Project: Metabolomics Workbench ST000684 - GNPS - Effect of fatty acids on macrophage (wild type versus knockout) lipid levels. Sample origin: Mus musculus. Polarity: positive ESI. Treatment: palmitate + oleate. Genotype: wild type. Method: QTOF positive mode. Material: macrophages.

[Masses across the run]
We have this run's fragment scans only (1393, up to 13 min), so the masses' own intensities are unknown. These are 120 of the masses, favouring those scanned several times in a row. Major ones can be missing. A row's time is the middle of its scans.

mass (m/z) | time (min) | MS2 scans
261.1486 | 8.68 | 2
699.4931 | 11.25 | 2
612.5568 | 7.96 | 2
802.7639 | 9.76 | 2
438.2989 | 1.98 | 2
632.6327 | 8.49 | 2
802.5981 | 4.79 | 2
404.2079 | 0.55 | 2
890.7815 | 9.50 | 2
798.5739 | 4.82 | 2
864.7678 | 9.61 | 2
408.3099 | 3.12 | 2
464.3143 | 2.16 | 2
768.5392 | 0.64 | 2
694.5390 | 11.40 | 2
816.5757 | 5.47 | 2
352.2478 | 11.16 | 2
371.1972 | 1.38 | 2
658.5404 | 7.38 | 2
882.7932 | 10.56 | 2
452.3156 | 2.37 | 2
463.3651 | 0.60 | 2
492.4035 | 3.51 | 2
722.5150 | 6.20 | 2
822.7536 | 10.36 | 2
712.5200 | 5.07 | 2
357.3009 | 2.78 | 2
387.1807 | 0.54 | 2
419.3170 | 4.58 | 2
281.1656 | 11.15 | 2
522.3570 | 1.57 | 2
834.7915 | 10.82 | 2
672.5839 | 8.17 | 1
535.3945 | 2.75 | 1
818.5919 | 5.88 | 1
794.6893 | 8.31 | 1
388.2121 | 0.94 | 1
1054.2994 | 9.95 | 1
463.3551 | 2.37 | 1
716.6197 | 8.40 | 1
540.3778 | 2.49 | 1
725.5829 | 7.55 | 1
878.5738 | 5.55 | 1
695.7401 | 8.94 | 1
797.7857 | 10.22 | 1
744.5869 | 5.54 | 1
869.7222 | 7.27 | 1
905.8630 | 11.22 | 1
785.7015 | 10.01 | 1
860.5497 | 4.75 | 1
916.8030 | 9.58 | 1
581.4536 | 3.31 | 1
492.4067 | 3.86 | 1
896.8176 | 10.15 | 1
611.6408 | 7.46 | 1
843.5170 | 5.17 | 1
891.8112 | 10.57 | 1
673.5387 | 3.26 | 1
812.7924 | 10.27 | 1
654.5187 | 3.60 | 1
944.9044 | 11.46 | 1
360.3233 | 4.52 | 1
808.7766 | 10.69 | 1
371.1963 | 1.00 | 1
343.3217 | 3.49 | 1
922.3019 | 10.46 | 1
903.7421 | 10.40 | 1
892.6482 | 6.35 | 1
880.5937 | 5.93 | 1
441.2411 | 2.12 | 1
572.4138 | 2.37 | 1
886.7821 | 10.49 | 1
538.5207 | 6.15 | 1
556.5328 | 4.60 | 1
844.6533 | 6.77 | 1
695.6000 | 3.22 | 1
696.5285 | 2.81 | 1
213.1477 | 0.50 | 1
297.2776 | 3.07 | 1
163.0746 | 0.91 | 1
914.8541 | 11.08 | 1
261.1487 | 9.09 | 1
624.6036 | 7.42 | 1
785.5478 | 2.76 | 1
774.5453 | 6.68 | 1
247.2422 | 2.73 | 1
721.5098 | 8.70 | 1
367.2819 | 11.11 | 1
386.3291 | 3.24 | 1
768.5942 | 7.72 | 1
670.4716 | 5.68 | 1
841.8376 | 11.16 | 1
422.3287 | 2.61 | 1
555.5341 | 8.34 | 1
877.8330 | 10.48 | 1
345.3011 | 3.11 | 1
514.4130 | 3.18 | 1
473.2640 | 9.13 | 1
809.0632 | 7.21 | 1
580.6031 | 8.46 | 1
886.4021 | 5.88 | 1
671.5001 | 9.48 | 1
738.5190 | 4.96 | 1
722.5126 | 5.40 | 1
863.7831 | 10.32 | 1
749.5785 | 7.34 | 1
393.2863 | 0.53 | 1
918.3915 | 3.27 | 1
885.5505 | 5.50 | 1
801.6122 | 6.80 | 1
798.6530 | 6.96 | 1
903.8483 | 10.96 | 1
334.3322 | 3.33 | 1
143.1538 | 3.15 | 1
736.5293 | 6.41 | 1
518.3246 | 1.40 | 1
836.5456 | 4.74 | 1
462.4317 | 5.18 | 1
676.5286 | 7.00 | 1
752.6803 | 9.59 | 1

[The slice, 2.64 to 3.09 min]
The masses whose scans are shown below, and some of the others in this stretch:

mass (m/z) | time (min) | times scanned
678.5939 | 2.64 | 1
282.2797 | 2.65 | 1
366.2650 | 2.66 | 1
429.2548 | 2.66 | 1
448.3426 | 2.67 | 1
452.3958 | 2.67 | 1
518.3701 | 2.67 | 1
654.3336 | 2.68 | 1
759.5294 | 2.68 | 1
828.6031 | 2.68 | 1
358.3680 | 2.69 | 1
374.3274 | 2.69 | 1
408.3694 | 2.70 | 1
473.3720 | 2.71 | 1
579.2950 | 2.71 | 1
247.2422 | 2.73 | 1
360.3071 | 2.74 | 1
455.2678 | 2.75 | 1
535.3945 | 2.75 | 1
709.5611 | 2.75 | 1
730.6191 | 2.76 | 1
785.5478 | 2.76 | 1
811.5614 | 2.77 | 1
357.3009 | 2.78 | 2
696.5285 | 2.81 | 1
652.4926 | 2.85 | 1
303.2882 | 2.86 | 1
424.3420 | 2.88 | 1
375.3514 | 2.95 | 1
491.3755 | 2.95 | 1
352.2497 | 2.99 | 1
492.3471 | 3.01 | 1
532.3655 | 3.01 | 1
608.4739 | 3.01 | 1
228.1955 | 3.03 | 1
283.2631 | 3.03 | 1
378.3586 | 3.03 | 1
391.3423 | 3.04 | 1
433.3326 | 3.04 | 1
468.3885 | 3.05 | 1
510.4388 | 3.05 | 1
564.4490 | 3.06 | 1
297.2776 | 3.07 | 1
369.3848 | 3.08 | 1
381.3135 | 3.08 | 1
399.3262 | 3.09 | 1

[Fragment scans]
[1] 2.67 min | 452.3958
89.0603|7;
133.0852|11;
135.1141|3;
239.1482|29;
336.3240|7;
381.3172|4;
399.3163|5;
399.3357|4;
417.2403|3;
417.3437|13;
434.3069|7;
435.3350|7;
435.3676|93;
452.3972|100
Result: [M+NH4]+ of C24H50O6; a weak lead is CCCCCCCCCCCCCCOCCOCCOCCOCCOCCO or something close to it. Estimated probability 0.60.
Annotated peaks: 239.1482 C10H23O6+; 336.3240 C22H42NO+; 435.3676 C24H51O6+ loss of NH3; 452.3972 C24H54NO6+ (precursor)

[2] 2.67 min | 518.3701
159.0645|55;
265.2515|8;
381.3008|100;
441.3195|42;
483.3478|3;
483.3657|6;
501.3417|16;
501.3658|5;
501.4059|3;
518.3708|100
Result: [M+NH4]+ of C27H48O8; a weak lead is 2,3-diacetyloxypropyl 12-acetyloxyoctadecanoate, CCCCCCC(CCCCCCCCCCC(=O)OCC(COC(C)=O)OC(C)=O)OC(C)=O or something close to it. Estimated probability 0.52.
Ranked candidates for C27H48O8 [M+NH4]+: 2,3-diacetyloxypropyl 12-acetyloxyoctadecanoate, CCCCCCC(CCCCCCCCCCC(=O)OCC(COC(C)=O)OC(C)=O)OC(C)=O (0.39); 1,3-diacetyloxypropan-2-yl 12-acetyloxyoctadecanoate, CCCCCCC(CCCCCCCCCCC(=O)OC(COC(C)=O)COC(C)=O)OC(C)=O (0.07); 2,3-diacetyloxypropyl 10-acetyloxyoctadecanoate, CCCCCCCCC(CCCCCCCCC(=O)OCC(COC(C)=O)OC(C)=O)OC(C)=O (0.04); not listed (0.50)
Annotated peaks: 159.0645 C7H11O4+; 265.2515 C18H33O+; 381.3008 C23H41O4+ loss of C4H11NO4; 441.3195 C25H45O6+ loss of C2H7NO2; 501.3417 C27H49O8+ loss of NH3; 518.3708 C27H52NO8+ (precursor)

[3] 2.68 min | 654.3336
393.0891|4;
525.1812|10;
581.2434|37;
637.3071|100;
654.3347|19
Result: Tentatively CC(C)(C)c1ccc(OP2(=O)OCC3(CO2)COP(=O)(Oc2ccc(C(C)(C)C)cc2C(C)(C)C)OC3)c(C(C)(C)C)c1 (C33H50O8P2, [M+NH4]+). Estimated probability 0.63.
Ranked candidates for C33H50O8P2 [M+NH4]+: CC(C)(C)c1ccc(OP2(=O)OCC3(CO2)COP(=O)(Oc2ccc(C(C)(C)C)cc2C(C)(C)C)OC3)c(C(C)(C)C)c1 (0.63); not listed (0.37)
Annotated peaks: 525.1812 C25H35O8P2+ loss of C8H19N; 581.2434 C29H43O8P2+ loss of C4H11N; 637.3071 C33H51O8P2+ loss of NH3; 654.3347 C33H54NO8P2+ (precursor)

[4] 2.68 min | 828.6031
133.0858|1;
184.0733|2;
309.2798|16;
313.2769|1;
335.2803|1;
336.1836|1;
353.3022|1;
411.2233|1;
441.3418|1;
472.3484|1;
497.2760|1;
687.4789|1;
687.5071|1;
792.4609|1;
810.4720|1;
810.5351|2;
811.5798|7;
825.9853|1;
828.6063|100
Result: Tentative composition C42H86NO14+. A better scan would help confirm this. Estimated probability 0.71.
Annotated peaks: 133.0858 C6H13O3+; 309.2798 C20H37O2+; 335.2803 C18H39O5+; 811.5798 C42H83O14+ loss of NH3; 828.6063 C42H86NO14+ (precursor)

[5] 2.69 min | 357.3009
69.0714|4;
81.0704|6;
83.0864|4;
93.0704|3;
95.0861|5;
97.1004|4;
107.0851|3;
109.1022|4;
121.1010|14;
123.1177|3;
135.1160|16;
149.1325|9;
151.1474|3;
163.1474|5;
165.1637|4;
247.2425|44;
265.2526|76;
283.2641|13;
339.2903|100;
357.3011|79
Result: Ion formula C21H41O4+; adduct and structure open. Estimated probability 1.00. Likely class: Glycerolipids.
Annotated peaks: 81.0704 C6H9+; 95.0861 C7H11+; 109.1022 C8H13+; 121.1010 C9H13+; 135.1160 C10H15+; 149.1325 C11H17+; 163.1474 C12H19+; 247.2425 C18H31+; 265.2526 C18H33O+ loss of C3H8O3; 283.2641 C18H35O2+ loss of C3H6O2; 339.2903 C21H39O3+ loss of H2O; 357.3011 C21H41O4+ (precursor)

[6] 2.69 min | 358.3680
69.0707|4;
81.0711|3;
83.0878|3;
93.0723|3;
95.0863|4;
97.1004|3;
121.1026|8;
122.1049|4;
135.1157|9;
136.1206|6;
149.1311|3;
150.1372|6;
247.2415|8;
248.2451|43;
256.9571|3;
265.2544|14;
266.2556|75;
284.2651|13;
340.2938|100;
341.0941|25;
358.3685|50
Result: Tentative composition C22H48NO2+. This spectrum alone may not be enough to confirm it. Some main peaks are unassigned, so the spectrum may be mixed.

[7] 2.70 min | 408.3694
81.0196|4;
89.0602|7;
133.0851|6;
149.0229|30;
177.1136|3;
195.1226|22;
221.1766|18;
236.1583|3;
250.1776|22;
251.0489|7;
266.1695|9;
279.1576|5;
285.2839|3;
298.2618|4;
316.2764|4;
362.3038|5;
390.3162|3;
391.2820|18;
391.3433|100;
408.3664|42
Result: Tentative composition C22H50NO5+. Estimated probability 0.66.
Ranked candidates for C22H46O5 [M+NH4]+: 2-[2-[2-(2-tetradecoxyethoxy)ethoxy]ethoxy]ethanol, CCCCCCCCCCCCCCOCCOCCOCCOCCO (0.21); CC(C)CCCC(C)CCCC(C)CCCOCC(O)COCC(O)CO (0.14); 3-(3-hexadecoxy-2-hydroxypropoxy)propane-1,2-diol, CCCCCCCCCCCCCCCCOCC(O)COCC(O)CO (0.03); not listed (0.62)
Annotated peaks: 195.1226 C8H19O5+; 391.3433 C22H47O5+ loss of NH3; 408.3664 C22H50NO5+ (precursor)

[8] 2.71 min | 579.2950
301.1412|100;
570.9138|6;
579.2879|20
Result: Tentative composition C32H44NaO8+. Estimated probability 0.69.
Annotated peaks: 301.1412 C16H22NaO4+; 579.2879 C32H44NaO8+ (precursor)

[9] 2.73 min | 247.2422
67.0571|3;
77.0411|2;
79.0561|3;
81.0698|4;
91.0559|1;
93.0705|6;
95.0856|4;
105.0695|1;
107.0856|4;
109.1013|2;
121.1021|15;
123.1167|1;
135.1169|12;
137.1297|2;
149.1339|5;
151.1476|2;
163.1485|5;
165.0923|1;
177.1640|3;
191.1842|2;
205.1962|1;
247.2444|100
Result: Formula candidates: C18H31+ 0.72. Under C18H31+: assigned ions: 205.1962 C15H25+, 177.1640 C13H21+, 163.1485 C12H19+, 151.1476 C11H19+, 135.1169 C10H15+, 123.1167 C9H15+, 121.1021 C9H13+, 109.1013 C8H13+, 107.0856 C8H11+, 105.0695 C8H9+, 95.0856 C7H11+, 93.0705 C7H9+, 81.0698 C6H9+.

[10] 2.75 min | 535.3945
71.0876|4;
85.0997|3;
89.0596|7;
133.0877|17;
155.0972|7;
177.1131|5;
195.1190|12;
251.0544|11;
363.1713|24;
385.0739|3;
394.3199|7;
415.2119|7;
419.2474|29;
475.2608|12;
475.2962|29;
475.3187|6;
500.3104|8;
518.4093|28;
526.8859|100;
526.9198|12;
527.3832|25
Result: Tentative composition C27H55N2O8+. This ion alone may not settle the call.

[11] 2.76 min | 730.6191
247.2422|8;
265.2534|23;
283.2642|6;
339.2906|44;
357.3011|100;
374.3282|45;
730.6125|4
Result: Likely the lipid MG 18:1 (C21H40O4, [2M+NH4]+). This ion alone may not settle the call. Estimated probability 0.76.
Annotated peaks: 247.2422 C18H31+; 265.2534 C18H33O+; 283.2642 C18H35O2+; 339.2906 C21H39O3+; 357.3011 C21H41O4+; 374.3282 C21H44NO4+; 730.6125 C42H84NO8+ (precursor)

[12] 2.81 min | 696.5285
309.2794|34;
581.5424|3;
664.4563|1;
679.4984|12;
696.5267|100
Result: [M+NH4]+ of C36H70O11; a weak lead is CCCCCCCCC=CCCCCCCCC(=O)OCCOCCOCCOCCOCCOCCOCCOCCOCCO or something close to it. Estimated probability 0.59. Likely class: Fatty Acyls.
Annotated peaks: 309.2794 C20H37O2+; 679.4984 C36H71O11+ loss of NH3; 696.5267 C36H74NO11+ (precursor)

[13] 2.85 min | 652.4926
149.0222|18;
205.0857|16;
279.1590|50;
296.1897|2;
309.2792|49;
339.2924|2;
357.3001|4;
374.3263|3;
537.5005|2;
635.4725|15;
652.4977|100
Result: Formula candidates: C41H66NO5+ 0.44.

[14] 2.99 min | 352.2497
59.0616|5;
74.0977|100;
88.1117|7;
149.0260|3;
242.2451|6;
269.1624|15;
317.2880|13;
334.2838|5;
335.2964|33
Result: Tentative composition C20H34NO4+. This spectrum alone may not be enough to confirm it.

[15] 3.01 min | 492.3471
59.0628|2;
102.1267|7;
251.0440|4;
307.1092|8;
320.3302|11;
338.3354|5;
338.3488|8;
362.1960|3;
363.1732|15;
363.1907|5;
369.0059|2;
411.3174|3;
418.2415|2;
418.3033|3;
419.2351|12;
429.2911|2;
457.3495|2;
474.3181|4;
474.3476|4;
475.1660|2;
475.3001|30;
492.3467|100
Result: Tentative composition C25H51NO6P+. A better scan would help confirm this.

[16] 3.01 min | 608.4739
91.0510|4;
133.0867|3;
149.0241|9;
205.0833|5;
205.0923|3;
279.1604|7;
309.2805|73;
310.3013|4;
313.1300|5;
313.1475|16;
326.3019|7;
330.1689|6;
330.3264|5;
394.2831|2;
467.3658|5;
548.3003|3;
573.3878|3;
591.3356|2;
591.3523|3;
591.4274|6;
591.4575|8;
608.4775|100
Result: Likely formula C32H62O9 ([M+NH4]+, ion C32H66NO9+). Estimated probability 0.93. Likely class: Fatty Acyls. A better scan would help confirm this.
Ranked candidates for C32H62O9 [M+NH4]+: CCCCCCCCC=CCCCCCCCC(=O)OCCOCCOCCOCCOCCOCCOCCO (in silico) (0.15); not listed (0.85)
Annotated peaks: 149.0241 C8H5O3+; 279.1604 C16H23O4+; 309.2805 C20H37O2+; 313.1475 C12H25O9+; 608.4775 C32H66NO9+ (precursor)

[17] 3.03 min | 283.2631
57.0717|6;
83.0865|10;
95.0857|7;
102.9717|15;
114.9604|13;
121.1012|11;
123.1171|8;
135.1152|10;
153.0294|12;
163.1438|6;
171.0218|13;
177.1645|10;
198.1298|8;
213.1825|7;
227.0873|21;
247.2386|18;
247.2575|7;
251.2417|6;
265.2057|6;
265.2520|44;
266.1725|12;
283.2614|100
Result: Tentatively the lipid FA 18:1 (C18H34O2, [M+H]+).

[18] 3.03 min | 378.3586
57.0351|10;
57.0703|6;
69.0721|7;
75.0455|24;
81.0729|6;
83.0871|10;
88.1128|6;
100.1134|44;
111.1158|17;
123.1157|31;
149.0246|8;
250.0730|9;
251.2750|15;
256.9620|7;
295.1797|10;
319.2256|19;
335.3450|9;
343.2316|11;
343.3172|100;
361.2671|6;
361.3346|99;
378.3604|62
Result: Small ions: 111.1158 C8H15+, 88.1128 C5H14N+, 57.0703 C4H9+.

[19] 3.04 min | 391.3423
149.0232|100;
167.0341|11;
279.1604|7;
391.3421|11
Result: Tentative composition C22H47O5+. This spectrum alone may not be enough to confirm it.

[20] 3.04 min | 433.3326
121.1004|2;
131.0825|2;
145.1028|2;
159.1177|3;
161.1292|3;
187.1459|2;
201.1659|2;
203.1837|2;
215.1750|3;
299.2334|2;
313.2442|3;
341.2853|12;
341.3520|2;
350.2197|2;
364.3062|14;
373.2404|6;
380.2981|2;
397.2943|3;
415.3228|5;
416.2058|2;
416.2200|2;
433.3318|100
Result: Ion formula C27H45O4+; adduct and structure open.

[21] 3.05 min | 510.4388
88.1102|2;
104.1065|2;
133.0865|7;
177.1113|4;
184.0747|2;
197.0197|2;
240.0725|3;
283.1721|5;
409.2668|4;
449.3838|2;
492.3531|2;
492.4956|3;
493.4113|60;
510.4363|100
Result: Losses from the precursor: NH3 to 493.4113. Small ions: 133.0865 C6H13O3+.

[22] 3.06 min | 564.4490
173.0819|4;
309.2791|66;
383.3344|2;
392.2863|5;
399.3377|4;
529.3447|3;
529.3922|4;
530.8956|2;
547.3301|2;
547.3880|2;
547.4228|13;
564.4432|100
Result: [M+NH4]+ of C30H58O8; a weak lead is CCCCCCCCC=CCCCCCCCC(=O)OCCOCCOCCOCCOCCOCCO or something close to it. Estimated probability 0.69. Likely class: Fatty Acyls. A better scan would help confirm this.
Annotated peaks: 173.0819 C8H13O4+; 309.2791 C20H37O2+; 547.4228 C30H59O8+ loss of NH3; 564.4432 C30H62NO8+ (precursor)

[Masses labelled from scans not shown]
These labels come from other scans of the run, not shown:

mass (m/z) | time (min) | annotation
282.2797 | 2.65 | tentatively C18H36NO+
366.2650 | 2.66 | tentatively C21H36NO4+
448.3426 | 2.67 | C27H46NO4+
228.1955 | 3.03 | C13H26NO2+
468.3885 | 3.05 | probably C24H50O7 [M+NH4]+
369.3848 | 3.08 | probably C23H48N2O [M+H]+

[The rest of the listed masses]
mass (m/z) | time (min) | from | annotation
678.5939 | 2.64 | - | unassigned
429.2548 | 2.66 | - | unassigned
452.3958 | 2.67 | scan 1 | tentatively CCCCCCCCCCCCCCOCCOCCOCCOCCOCCO or an isomer, C24H50O6 [M+NH4]+, usually a lab contaminant
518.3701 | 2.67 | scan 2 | tentatively 2,3-diacetyloxypropyl 12-acetyloxyoctadecanoate or an isomer, C27H48O8 [M+NH4]+
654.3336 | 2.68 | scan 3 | tentatively CC(C)(C)c1ccc(OP2(=O)OCC3(CO2)COP(=O)(Oc2ccc(C(C)(C)C)cc2C(C)(C)C)OC3)c(C(C)(C)C)c1, C33H50O8P2 [M+NH4]+, usually a lab contaminant
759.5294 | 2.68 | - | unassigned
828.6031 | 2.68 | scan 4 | tentatively C42H86NO14+
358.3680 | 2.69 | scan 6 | tentatively C22H48NO2+ (the spectrum may be mixed)
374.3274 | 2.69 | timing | probably [M+NH4]+ of the molecule that gives 730.6191 (likely MG 18:1)
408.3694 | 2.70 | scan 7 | tentatively C22H50NO5+
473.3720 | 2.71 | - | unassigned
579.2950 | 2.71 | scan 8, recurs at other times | tentatively C32H44NaO8+ (perhaps background, or a peak's tail)
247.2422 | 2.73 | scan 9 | unassigned
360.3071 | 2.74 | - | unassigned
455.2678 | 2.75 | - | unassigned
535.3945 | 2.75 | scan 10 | tentatively C27H55N2O8+
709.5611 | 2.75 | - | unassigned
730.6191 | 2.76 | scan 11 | likely MG 18:1, C21H40O4 [2M+NH4]+
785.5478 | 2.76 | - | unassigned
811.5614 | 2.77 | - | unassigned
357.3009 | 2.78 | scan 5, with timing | probably [M+H]+ of the molecule that gives 730.6191 (likely MG 18:1)
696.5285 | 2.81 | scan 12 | tentatively CCCCCCCCC=CCCCCCCCC(=O)OCCOCCOCCOCCOCCOCCOCCOCCOCCO or an isomer, C36H70O11 [M+NH4]+, usually a lab contaminant
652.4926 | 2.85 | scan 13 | unassigned
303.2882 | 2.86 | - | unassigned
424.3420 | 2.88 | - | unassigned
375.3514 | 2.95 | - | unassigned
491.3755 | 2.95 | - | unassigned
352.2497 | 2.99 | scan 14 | tentatively C20H34NO4+
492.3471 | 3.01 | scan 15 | tentatively C25H51NO6P+
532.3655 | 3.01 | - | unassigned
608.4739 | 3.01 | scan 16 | probably C32H62O9 [M+NH4]+
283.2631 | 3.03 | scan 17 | tentatively FA 18:1, C18H34O2 [M+H]+
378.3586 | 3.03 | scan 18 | unassigned
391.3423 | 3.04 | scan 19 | tentatively C22H47O5+
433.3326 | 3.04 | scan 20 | probably C27H45O4+
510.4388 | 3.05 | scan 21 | unassigned
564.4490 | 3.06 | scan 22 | tentatively CCCCCCCCC=CCCCCCCCC(=O)OCCOCCOCCOCCOCCOCCO or an isomer, C30H58O8 [M+NH4]+, usually a lab contaminant
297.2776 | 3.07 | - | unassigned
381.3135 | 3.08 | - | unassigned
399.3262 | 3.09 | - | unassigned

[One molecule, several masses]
- At 2.76 min, 3 masses probably come from one molecule, likely MG 18:1 (C21H40O4): 730.6191 [2M+NH4]+, 357.3009 [M+H]+ and 374.3274 [M+NH4]+.